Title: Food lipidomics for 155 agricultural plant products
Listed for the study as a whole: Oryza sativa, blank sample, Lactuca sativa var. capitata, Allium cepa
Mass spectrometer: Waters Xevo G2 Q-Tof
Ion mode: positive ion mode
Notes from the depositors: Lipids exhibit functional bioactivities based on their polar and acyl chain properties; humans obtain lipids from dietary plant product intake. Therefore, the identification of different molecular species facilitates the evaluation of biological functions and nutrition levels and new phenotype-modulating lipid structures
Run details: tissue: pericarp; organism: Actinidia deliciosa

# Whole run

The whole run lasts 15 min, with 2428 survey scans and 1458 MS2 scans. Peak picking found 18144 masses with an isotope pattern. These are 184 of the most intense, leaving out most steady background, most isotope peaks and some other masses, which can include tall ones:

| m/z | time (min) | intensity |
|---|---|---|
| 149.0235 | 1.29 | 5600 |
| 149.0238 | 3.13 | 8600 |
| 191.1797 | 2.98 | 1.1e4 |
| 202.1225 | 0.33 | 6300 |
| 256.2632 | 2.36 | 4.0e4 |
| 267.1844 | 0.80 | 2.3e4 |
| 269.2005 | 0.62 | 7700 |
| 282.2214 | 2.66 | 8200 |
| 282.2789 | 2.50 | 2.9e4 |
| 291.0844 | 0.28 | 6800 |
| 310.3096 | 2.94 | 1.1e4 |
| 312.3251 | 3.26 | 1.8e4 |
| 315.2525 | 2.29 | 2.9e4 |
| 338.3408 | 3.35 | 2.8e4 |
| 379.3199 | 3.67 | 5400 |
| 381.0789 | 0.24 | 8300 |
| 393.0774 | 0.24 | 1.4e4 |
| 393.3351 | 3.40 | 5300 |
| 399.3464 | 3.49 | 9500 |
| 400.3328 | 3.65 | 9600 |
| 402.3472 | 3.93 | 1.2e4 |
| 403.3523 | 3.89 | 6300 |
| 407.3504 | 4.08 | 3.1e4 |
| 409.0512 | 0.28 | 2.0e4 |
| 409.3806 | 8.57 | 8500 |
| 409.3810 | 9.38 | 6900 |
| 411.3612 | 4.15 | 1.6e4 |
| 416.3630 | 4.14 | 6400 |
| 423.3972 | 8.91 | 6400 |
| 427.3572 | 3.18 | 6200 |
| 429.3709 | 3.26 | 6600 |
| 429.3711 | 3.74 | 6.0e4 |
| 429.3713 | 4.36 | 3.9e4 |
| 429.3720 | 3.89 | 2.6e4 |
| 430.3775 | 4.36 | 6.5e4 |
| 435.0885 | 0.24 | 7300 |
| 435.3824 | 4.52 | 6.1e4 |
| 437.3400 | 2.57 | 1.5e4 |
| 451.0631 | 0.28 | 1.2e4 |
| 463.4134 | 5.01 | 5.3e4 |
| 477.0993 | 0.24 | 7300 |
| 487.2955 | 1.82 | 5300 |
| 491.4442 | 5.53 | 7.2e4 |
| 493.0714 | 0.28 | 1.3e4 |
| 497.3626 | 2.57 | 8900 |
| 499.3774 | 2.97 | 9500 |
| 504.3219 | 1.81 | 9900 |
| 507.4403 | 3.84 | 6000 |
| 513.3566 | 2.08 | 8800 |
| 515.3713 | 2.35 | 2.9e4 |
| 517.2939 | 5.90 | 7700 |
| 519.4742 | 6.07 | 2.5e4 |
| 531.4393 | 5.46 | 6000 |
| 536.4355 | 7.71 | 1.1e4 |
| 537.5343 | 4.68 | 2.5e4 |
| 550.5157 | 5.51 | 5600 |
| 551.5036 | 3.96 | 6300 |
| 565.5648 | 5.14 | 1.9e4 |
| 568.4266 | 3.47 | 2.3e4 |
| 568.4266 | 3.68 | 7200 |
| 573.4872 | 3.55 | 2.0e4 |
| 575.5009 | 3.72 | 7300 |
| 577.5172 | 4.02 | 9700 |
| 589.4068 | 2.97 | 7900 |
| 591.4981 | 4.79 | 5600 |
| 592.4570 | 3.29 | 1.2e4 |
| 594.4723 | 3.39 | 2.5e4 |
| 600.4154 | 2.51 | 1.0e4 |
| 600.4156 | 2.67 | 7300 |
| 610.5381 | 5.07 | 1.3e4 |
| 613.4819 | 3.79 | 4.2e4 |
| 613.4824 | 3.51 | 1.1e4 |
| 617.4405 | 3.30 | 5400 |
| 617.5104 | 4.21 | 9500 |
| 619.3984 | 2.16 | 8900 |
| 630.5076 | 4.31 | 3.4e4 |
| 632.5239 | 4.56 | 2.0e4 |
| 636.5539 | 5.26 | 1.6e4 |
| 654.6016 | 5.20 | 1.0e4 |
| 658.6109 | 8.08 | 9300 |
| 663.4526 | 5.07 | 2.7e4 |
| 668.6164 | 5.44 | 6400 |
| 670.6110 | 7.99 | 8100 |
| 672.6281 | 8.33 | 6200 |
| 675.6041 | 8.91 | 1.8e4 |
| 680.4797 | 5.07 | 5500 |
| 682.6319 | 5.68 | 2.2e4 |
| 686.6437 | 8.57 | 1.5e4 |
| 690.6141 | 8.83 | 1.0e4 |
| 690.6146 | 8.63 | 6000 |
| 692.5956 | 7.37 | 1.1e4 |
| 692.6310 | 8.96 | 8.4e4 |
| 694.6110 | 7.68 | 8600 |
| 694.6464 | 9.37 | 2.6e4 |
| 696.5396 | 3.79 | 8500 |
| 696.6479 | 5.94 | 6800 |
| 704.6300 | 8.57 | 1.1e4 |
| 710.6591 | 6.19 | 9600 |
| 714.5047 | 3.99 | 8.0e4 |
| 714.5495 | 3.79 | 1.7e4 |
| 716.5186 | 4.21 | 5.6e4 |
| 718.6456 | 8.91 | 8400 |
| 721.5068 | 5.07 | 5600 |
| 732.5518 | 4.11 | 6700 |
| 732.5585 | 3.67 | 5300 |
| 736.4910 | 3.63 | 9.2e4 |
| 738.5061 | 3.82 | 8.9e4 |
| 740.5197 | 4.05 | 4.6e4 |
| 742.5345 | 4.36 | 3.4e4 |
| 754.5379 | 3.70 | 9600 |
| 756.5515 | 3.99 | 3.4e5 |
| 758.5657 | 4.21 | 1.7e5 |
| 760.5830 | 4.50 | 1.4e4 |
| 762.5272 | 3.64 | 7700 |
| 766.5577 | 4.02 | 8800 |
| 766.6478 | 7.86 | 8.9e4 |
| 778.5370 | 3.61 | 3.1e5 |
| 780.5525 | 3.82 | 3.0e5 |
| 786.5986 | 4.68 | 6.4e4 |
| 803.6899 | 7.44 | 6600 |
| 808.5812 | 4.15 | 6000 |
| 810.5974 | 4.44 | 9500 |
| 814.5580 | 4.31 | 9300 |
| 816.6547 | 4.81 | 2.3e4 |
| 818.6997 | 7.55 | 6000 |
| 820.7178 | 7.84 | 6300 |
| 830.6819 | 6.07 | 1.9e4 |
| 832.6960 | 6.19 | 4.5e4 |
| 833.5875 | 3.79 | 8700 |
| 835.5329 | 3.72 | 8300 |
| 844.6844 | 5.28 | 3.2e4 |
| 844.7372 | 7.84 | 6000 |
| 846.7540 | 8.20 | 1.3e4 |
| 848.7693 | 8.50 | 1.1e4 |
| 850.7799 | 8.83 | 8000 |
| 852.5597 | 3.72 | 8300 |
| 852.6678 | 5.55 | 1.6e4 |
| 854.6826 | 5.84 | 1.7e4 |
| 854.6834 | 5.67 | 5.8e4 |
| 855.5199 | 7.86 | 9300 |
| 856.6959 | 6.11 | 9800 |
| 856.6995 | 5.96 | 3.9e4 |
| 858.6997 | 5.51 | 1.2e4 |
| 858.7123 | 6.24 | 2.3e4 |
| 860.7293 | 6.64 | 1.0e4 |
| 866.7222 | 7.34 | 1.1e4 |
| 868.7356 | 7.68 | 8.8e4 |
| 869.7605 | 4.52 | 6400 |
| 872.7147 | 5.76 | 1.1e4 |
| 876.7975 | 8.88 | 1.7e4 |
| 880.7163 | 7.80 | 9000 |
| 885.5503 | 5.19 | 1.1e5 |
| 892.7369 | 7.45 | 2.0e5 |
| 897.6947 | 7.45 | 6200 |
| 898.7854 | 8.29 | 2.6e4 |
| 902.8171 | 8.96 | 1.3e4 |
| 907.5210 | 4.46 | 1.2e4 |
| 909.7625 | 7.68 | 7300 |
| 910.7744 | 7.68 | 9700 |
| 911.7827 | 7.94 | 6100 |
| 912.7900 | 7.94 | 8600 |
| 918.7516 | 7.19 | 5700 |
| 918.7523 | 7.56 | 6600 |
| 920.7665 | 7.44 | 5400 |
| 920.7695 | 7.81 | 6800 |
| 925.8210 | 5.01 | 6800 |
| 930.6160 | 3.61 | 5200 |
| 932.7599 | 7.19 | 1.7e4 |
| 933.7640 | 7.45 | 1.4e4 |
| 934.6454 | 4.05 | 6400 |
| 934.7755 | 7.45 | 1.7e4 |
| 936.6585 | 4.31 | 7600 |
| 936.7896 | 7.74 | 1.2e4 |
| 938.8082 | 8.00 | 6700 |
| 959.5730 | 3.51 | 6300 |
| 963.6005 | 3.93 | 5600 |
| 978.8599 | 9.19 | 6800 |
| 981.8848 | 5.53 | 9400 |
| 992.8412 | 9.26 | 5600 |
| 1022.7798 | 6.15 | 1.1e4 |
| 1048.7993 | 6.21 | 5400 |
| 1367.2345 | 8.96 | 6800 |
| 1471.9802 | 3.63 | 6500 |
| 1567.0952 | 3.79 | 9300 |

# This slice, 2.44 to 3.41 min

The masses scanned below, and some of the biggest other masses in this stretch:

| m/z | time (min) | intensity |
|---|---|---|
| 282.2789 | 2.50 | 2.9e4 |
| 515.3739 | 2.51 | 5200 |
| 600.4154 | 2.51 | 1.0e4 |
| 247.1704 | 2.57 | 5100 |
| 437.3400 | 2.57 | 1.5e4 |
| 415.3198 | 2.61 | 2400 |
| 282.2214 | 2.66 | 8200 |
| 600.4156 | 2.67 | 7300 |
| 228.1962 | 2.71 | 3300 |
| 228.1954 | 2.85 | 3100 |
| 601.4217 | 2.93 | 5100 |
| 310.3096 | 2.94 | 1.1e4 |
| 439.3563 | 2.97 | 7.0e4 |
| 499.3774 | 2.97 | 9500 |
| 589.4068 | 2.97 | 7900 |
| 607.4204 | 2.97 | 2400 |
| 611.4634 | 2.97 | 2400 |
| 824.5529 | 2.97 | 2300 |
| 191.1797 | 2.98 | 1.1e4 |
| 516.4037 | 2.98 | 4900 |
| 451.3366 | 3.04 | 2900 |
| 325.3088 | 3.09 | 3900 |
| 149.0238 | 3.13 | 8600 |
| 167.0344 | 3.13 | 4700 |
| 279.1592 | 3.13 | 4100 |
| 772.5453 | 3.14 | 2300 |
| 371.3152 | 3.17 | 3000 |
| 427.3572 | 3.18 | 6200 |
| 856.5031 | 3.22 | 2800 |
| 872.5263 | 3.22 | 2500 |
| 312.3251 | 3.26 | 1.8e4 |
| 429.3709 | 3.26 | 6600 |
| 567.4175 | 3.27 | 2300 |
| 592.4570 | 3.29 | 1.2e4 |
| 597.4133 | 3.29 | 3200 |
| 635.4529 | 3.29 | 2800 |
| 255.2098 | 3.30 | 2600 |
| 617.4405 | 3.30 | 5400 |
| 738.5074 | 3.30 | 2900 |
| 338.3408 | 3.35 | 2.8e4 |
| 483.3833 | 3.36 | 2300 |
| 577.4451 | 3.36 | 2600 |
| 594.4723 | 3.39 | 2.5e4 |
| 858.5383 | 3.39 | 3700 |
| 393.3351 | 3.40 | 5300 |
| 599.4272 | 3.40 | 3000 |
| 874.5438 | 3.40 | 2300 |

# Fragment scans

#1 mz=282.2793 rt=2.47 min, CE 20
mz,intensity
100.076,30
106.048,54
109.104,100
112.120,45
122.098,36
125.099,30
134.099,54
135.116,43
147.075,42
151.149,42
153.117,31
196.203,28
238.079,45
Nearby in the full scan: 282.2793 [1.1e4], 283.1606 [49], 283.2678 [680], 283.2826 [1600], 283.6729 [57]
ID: The ion is C18H36NO+. A better scan would help confirm this. Much of the strong signal is not assigned to this ion.

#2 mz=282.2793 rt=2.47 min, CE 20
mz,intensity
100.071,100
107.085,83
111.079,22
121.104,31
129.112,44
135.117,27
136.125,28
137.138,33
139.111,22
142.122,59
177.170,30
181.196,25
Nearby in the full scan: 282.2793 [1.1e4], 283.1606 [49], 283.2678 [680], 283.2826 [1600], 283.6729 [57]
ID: The ion is C18H36NO+. A better scan would help confirm this. Confidence 0.93.
Fragment ions: m/z 107.085 C8H11+ | m/z 111.079 C7H11O+ (loss of C11H25N) | m/z 135.117 C10H15+ | m/z 139.111 C9H15O+ (loss of C9H21N) | m/z 142.122 C8H16NO+ (loss of C10H20) | m/z 181.196 C13H25+ (loss of C5H11NO)

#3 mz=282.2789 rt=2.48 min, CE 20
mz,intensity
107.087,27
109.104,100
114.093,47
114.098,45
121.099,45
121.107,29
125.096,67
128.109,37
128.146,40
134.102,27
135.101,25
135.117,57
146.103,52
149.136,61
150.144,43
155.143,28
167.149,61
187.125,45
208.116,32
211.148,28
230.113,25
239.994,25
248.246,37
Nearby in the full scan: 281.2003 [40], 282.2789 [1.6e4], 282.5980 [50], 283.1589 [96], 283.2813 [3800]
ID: The ion is C18H36NO+. A better scan would help confirm this. Much of the strong signal is not assigned to this ion.

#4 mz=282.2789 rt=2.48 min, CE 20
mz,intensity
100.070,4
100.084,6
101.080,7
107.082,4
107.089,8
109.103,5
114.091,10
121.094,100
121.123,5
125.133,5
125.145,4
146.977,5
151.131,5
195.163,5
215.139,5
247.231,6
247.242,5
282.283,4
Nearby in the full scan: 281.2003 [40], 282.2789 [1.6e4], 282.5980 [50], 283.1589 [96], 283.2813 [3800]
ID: Ion formula probably C18H36NO+. A better scan would help confirm this. Much of the strong signal is not assigned to this ion.

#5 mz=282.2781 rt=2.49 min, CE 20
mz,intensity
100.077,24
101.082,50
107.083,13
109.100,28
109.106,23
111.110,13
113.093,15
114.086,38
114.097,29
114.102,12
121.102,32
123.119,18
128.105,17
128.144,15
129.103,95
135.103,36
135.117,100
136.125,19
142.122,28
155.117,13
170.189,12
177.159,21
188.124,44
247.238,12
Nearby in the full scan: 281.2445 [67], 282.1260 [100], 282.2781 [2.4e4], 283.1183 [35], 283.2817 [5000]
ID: The ion is C18H36NO+. A better scan would help confirm this.

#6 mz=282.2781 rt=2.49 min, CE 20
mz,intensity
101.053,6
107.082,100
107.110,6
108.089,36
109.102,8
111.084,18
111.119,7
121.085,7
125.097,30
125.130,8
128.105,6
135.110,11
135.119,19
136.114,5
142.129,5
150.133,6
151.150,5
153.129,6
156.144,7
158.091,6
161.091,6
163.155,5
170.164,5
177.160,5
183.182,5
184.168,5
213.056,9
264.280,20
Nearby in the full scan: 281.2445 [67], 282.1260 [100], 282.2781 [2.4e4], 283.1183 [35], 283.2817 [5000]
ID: Ion formula probably C18H36NO+. Much of the strong signal is not assigned to this ion.

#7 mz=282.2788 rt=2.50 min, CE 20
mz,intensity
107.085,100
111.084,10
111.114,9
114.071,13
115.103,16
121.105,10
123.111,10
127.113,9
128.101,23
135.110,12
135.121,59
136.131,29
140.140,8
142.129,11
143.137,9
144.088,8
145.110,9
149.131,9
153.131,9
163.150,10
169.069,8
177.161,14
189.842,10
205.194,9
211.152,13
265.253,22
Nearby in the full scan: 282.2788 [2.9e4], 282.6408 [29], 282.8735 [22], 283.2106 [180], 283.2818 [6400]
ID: Ion formula probably C18H36NO+. Much of the strong signal is not assigned to this ion.

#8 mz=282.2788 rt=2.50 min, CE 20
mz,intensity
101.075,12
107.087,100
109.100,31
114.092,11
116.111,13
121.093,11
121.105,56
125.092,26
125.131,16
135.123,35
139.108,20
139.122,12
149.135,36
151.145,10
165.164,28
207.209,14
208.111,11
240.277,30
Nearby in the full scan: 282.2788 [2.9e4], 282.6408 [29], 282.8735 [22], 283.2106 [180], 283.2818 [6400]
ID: Ion formula probably C18H36NO+. Much of the strong signal is not assigned to this ion.

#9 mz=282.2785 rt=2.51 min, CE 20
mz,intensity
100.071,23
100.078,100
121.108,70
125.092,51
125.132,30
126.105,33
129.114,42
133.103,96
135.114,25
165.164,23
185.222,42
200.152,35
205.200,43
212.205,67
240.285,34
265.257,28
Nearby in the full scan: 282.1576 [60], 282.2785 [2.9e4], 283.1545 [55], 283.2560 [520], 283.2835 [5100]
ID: Ion formula probably C18H36NO+. A better scan would help confirm this. Much of the strong signal is not assigned to this ion.

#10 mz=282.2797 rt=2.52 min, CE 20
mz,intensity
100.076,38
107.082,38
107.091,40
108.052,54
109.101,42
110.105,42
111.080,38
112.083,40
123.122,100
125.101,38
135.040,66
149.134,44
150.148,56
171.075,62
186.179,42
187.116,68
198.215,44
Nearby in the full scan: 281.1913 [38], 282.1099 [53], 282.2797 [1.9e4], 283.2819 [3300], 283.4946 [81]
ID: Ion formula probably C18H36NO+. A better scan would help confirm this. Much of the strong signal is not assigned to this ion.

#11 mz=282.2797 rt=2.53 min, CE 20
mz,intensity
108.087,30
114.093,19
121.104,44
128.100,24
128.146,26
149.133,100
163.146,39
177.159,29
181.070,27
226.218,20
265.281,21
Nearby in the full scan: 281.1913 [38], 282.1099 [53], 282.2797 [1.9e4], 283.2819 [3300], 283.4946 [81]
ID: The ion is C18H36NO+. A better scan would help confirm this. Much of the strong signal is not assigned to this ion.

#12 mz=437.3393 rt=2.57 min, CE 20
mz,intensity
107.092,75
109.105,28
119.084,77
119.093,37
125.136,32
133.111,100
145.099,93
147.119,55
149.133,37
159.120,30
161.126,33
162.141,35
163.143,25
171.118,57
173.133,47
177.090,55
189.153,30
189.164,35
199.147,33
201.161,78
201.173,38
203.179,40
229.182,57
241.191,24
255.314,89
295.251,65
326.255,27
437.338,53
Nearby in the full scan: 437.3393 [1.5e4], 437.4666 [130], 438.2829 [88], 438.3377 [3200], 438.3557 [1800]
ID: Ion formula probably C30H45O2+. Much of the strong signal is not assigned to this ion.

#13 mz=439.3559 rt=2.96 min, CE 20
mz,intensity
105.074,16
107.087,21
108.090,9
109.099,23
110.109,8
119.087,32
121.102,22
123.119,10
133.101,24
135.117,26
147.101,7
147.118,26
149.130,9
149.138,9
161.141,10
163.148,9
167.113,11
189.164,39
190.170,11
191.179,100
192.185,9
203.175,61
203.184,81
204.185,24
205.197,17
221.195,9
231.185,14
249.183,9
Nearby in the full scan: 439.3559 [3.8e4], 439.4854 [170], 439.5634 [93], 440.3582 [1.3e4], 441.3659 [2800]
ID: The ion is C30H47O2+. Confidence 1.00. Class: Prenol lipids.
Fragment ions: m/z 119.087 C9H11+ | m/z 121.102 C9H13+ | m/z 133.101 C10H13+ | m/z 135.117 C10H15+ | m/z 147.118 C11H15+ | m/z 163.148 C12H19+ | m/z 189.164 C14H21+ | m/z 191.179 C14H23+ | m/z 205.197 C15H25+ | m/z 249.183 C16H25O2+ (loss of C14H22)
Ranked candidates: Oleanolic acid, CC1(C)CCC2(C(=O)O)CCC3(C)C(=CCC4C5(C)CCC(O)C(C)(C)C5CCC43C)C2C1 as [M+H-H2O]+, p=0.14 | Ursolic acid, CC1CCC2(C(=O)O)CCC3(C)C(=CCC4C5(C)CCC(O)C(C)(C)C5CCC43C)C2C1C as [M+H-H2O]+, p=0.13 | Ursolic acid (Malol), CC1CC(C(=O)O)C2CCC3(C)C(=CCC4C5(C)CCC(O)C(C)(C)C5CCC43C)C2C1C as [M+H-H2O]+, p=0.09 | Katonic acid, CC1(C(=O)O)CCC2(C)CCC3(C)C(=CCC4C5(C)CCC(O)C(C)(C)C5CCC43C)C2C1 as [M+H-H2O]+, p=0.06 | CC(C)C1=C2CCC3(C)C(CCC4C5C6OC(=O)C5(CCC6(C)C)CCC43C)C2(C)CC1 as [M+H]+, p=0.04 | other, p=0.54

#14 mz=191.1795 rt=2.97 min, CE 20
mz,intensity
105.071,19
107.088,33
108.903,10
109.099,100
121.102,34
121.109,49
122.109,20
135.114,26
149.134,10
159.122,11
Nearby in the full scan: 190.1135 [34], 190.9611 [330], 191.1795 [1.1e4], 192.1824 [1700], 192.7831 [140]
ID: Appears at about the same time as scan 13, which has this ion among its fragments, so it may be a piece formed before the scan. Without that clue: Ion formula probably C14H23+. Much of the strong signal is not assigned to this ion.

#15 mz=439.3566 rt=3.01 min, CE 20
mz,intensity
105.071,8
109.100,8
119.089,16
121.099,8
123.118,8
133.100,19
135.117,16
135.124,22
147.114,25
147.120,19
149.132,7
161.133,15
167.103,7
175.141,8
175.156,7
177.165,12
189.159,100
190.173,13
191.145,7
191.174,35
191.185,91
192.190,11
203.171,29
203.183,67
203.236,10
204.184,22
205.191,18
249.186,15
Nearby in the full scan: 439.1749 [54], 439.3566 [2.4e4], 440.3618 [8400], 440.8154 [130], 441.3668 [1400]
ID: The ion is C30H47O2+. A better scan would help confirm this. Much of the strong signal is not assigned to this ion.

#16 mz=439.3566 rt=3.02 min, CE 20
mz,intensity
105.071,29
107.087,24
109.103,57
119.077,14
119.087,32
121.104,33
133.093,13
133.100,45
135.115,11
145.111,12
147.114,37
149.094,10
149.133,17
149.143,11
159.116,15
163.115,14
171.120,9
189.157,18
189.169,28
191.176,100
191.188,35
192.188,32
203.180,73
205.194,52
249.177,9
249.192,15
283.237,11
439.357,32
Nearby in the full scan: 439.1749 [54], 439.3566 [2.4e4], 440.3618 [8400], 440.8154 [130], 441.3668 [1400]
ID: The ion is C30H47O2+. Much of the strong signal is not assigned to this ion.

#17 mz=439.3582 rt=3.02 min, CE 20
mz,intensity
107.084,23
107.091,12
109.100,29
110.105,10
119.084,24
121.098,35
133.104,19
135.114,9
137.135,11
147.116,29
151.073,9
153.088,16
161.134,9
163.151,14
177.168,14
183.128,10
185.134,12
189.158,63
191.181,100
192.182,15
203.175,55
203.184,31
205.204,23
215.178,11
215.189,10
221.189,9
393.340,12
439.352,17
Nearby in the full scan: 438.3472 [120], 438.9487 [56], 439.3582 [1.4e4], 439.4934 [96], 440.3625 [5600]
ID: The ion is C30H47O2+. Much of the strong signal is not assigned to this ion.

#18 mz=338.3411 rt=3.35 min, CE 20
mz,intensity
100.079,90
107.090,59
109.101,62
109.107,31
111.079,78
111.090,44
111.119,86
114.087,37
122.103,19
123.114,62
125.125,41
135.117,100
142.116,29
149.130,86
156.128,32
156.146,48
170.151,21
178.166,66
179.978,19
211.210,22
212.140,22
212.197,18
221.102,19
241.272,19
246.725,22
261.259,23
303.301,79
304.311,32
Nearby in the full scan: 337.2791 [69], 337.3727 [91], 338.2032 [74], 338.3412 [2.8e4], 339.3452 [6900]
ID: Ion formula probably C22H44NO+. Much of the strong signal is not assigned to this ion.

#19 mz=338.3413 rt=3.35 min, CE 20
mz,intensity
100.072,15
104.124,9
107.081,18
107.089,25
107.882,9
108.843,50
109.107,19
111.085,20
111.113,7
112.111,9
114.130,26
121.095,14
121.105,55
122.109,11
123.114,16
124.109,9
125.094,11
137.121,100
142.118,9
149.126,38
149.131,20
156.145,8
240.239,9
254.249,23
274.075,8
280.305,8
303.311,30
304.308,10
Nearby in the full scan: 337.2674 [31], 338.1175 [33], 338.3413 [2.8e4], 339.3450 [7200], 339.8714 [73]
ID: The ion is C22H44NO+. A better scan would help confirm this. Much of the strong signal is not assigned to this ion.

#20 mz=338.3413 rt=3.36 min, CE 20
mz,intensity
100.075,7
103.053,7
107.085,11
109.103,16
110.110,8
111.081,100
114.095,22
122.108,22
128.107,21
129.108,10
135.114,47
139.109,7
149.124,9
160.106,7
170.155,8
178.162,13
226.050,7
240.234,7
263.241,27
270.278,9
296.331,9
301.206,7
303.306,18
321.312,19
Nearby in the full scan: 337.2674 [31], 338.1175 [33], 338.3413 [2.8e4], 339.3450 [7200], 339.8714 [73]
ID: Ion formula probably C22H44NO+. Confidence 0.60.
Fragment ions: m/z 100.075 C5H10NO+ | m/z 107.085 C8H11+ | m/z 109.103 C8H13+ | m/z 111.081 C7H11O+ | m/z 128.107 C7H14NO+ | m/z 170.155 C10H20NO+ (loss of C12H24) | m/z 240.234 C15H30NO+ (loss of C7H14) | m/z 270.278 C17H36NO+ (loss of C5H8) | m/z 296.331 C20H42N+ (loss of C2H2O) | m/z 303.306 C22H39+ (loss of H2O + NH3)

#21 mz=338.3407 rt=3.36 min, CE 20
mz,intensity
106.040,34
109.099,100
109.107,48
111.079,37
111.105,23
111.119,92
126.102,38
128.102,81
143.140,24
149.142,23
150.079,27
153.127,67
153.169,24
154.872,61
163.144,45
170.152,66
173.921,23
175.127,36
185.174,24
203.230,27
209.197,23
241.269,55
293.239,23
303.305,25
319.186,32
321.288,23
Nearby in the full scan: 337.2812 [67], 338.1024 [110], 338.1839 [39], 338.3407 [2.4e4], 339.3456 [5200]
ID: The ion is C22H44NO+. A better scan would help confirm this. Much of the strong signal is not assigned to this ion.

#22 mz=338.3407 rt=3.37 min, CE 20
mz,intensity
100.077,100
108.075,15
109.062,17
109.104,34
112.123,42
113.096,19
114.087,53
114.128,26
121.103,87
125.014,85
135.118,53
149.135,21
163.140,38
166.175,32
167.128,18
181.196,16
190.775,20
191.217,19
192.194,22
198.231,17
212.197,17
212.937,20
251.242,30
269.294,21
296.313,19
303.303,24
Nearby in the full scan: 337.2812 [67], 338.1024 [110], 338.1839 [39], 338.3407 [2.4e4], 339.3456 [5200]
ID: Ion formula probably C22H44NO+. Much of the strong signal is not assigned to this ion.

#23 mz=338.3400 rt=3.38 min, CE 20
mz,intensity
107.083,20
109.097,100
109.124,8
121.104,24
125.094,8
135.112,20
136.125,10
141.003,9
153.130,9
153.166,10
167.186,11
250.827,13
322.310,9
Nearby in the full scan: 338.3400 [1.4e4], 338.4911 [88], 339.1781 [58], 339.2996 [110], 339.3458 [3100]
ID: The ion is C22H44NO+. A better scan would help confirm this. Much of the strong signal is not assigned to this ion.

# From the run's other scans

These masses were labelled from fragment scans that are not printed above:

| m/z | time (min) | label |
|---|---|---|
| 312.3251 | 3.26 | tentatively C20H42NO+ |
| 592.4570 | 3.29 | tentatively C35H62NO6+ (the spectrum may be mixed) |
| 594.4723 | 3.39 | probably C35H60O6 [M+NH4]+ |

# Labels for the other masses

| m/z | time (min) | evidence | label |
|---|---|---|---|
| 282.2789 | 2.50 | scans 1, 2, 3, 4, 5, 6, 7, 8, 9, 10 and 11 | probably C18H36NO+ (the spectrum may be mixed) |
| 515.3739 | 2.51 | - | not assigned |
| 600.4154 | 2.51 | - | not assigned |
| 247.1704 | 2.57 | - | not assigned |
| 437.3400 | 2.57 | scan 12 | tentatively C30H45O2+ (the spectrum may be mixed) |
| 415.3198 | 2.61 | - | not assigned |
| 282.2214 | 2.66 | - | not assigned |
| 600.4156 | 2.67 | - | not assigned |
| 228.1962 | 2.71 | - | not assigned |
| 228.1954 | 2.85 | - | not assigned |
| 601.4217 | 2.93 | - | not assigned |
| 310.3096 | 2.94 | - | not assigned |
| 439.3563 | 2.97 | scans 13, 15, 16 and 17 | C30H47O2+ |
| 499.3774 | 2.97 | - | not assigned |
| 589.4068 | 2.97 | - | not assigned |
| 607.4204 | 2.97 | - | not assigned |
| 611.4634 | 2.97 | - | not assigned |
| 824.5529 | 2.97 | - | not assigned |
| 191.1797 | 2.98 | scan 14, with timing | C14H23+, probably an in-source fragment of the molecule that gives 439.3563 (C30H47O2+) |
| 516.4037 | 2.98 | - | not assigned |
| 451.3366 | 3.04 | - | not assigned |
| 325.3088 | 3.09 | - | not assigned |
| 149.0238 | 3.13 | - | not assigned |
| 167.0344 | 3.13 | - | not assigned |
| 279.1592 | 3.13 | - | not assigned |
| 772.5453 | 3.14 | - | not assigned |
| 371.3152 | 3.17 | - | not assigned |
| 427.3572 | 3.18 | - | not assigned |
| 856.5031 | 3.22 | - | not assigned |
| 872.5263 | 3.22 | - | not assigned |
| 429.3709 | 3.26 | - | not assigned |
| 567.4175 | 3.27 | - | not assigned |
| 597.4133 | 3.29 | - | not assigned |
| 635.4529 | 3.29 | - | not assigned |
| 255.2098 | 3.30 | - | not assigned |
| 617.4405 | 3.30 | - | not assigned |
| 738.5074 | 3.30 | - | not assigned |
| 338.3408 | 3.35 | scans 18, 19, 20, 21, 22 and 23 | tentatively C22H44NO+ (the spectrum may be mixed) |
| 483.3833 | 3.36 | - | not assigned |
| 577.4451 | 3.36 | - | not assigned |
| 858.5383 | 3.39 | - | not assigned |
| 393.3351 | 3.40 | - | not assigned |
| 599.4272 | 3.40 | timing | probably [M+Na]+ of the molecule that gives 594.4723 (C35H60O6) |
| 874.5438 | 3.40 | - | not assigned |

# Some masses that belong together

- At 3.39 min, 2 masses probably come from one molecule, C35H60O6: 594.4723 [M+NH4]+ and 599.4272 [M+Na]+.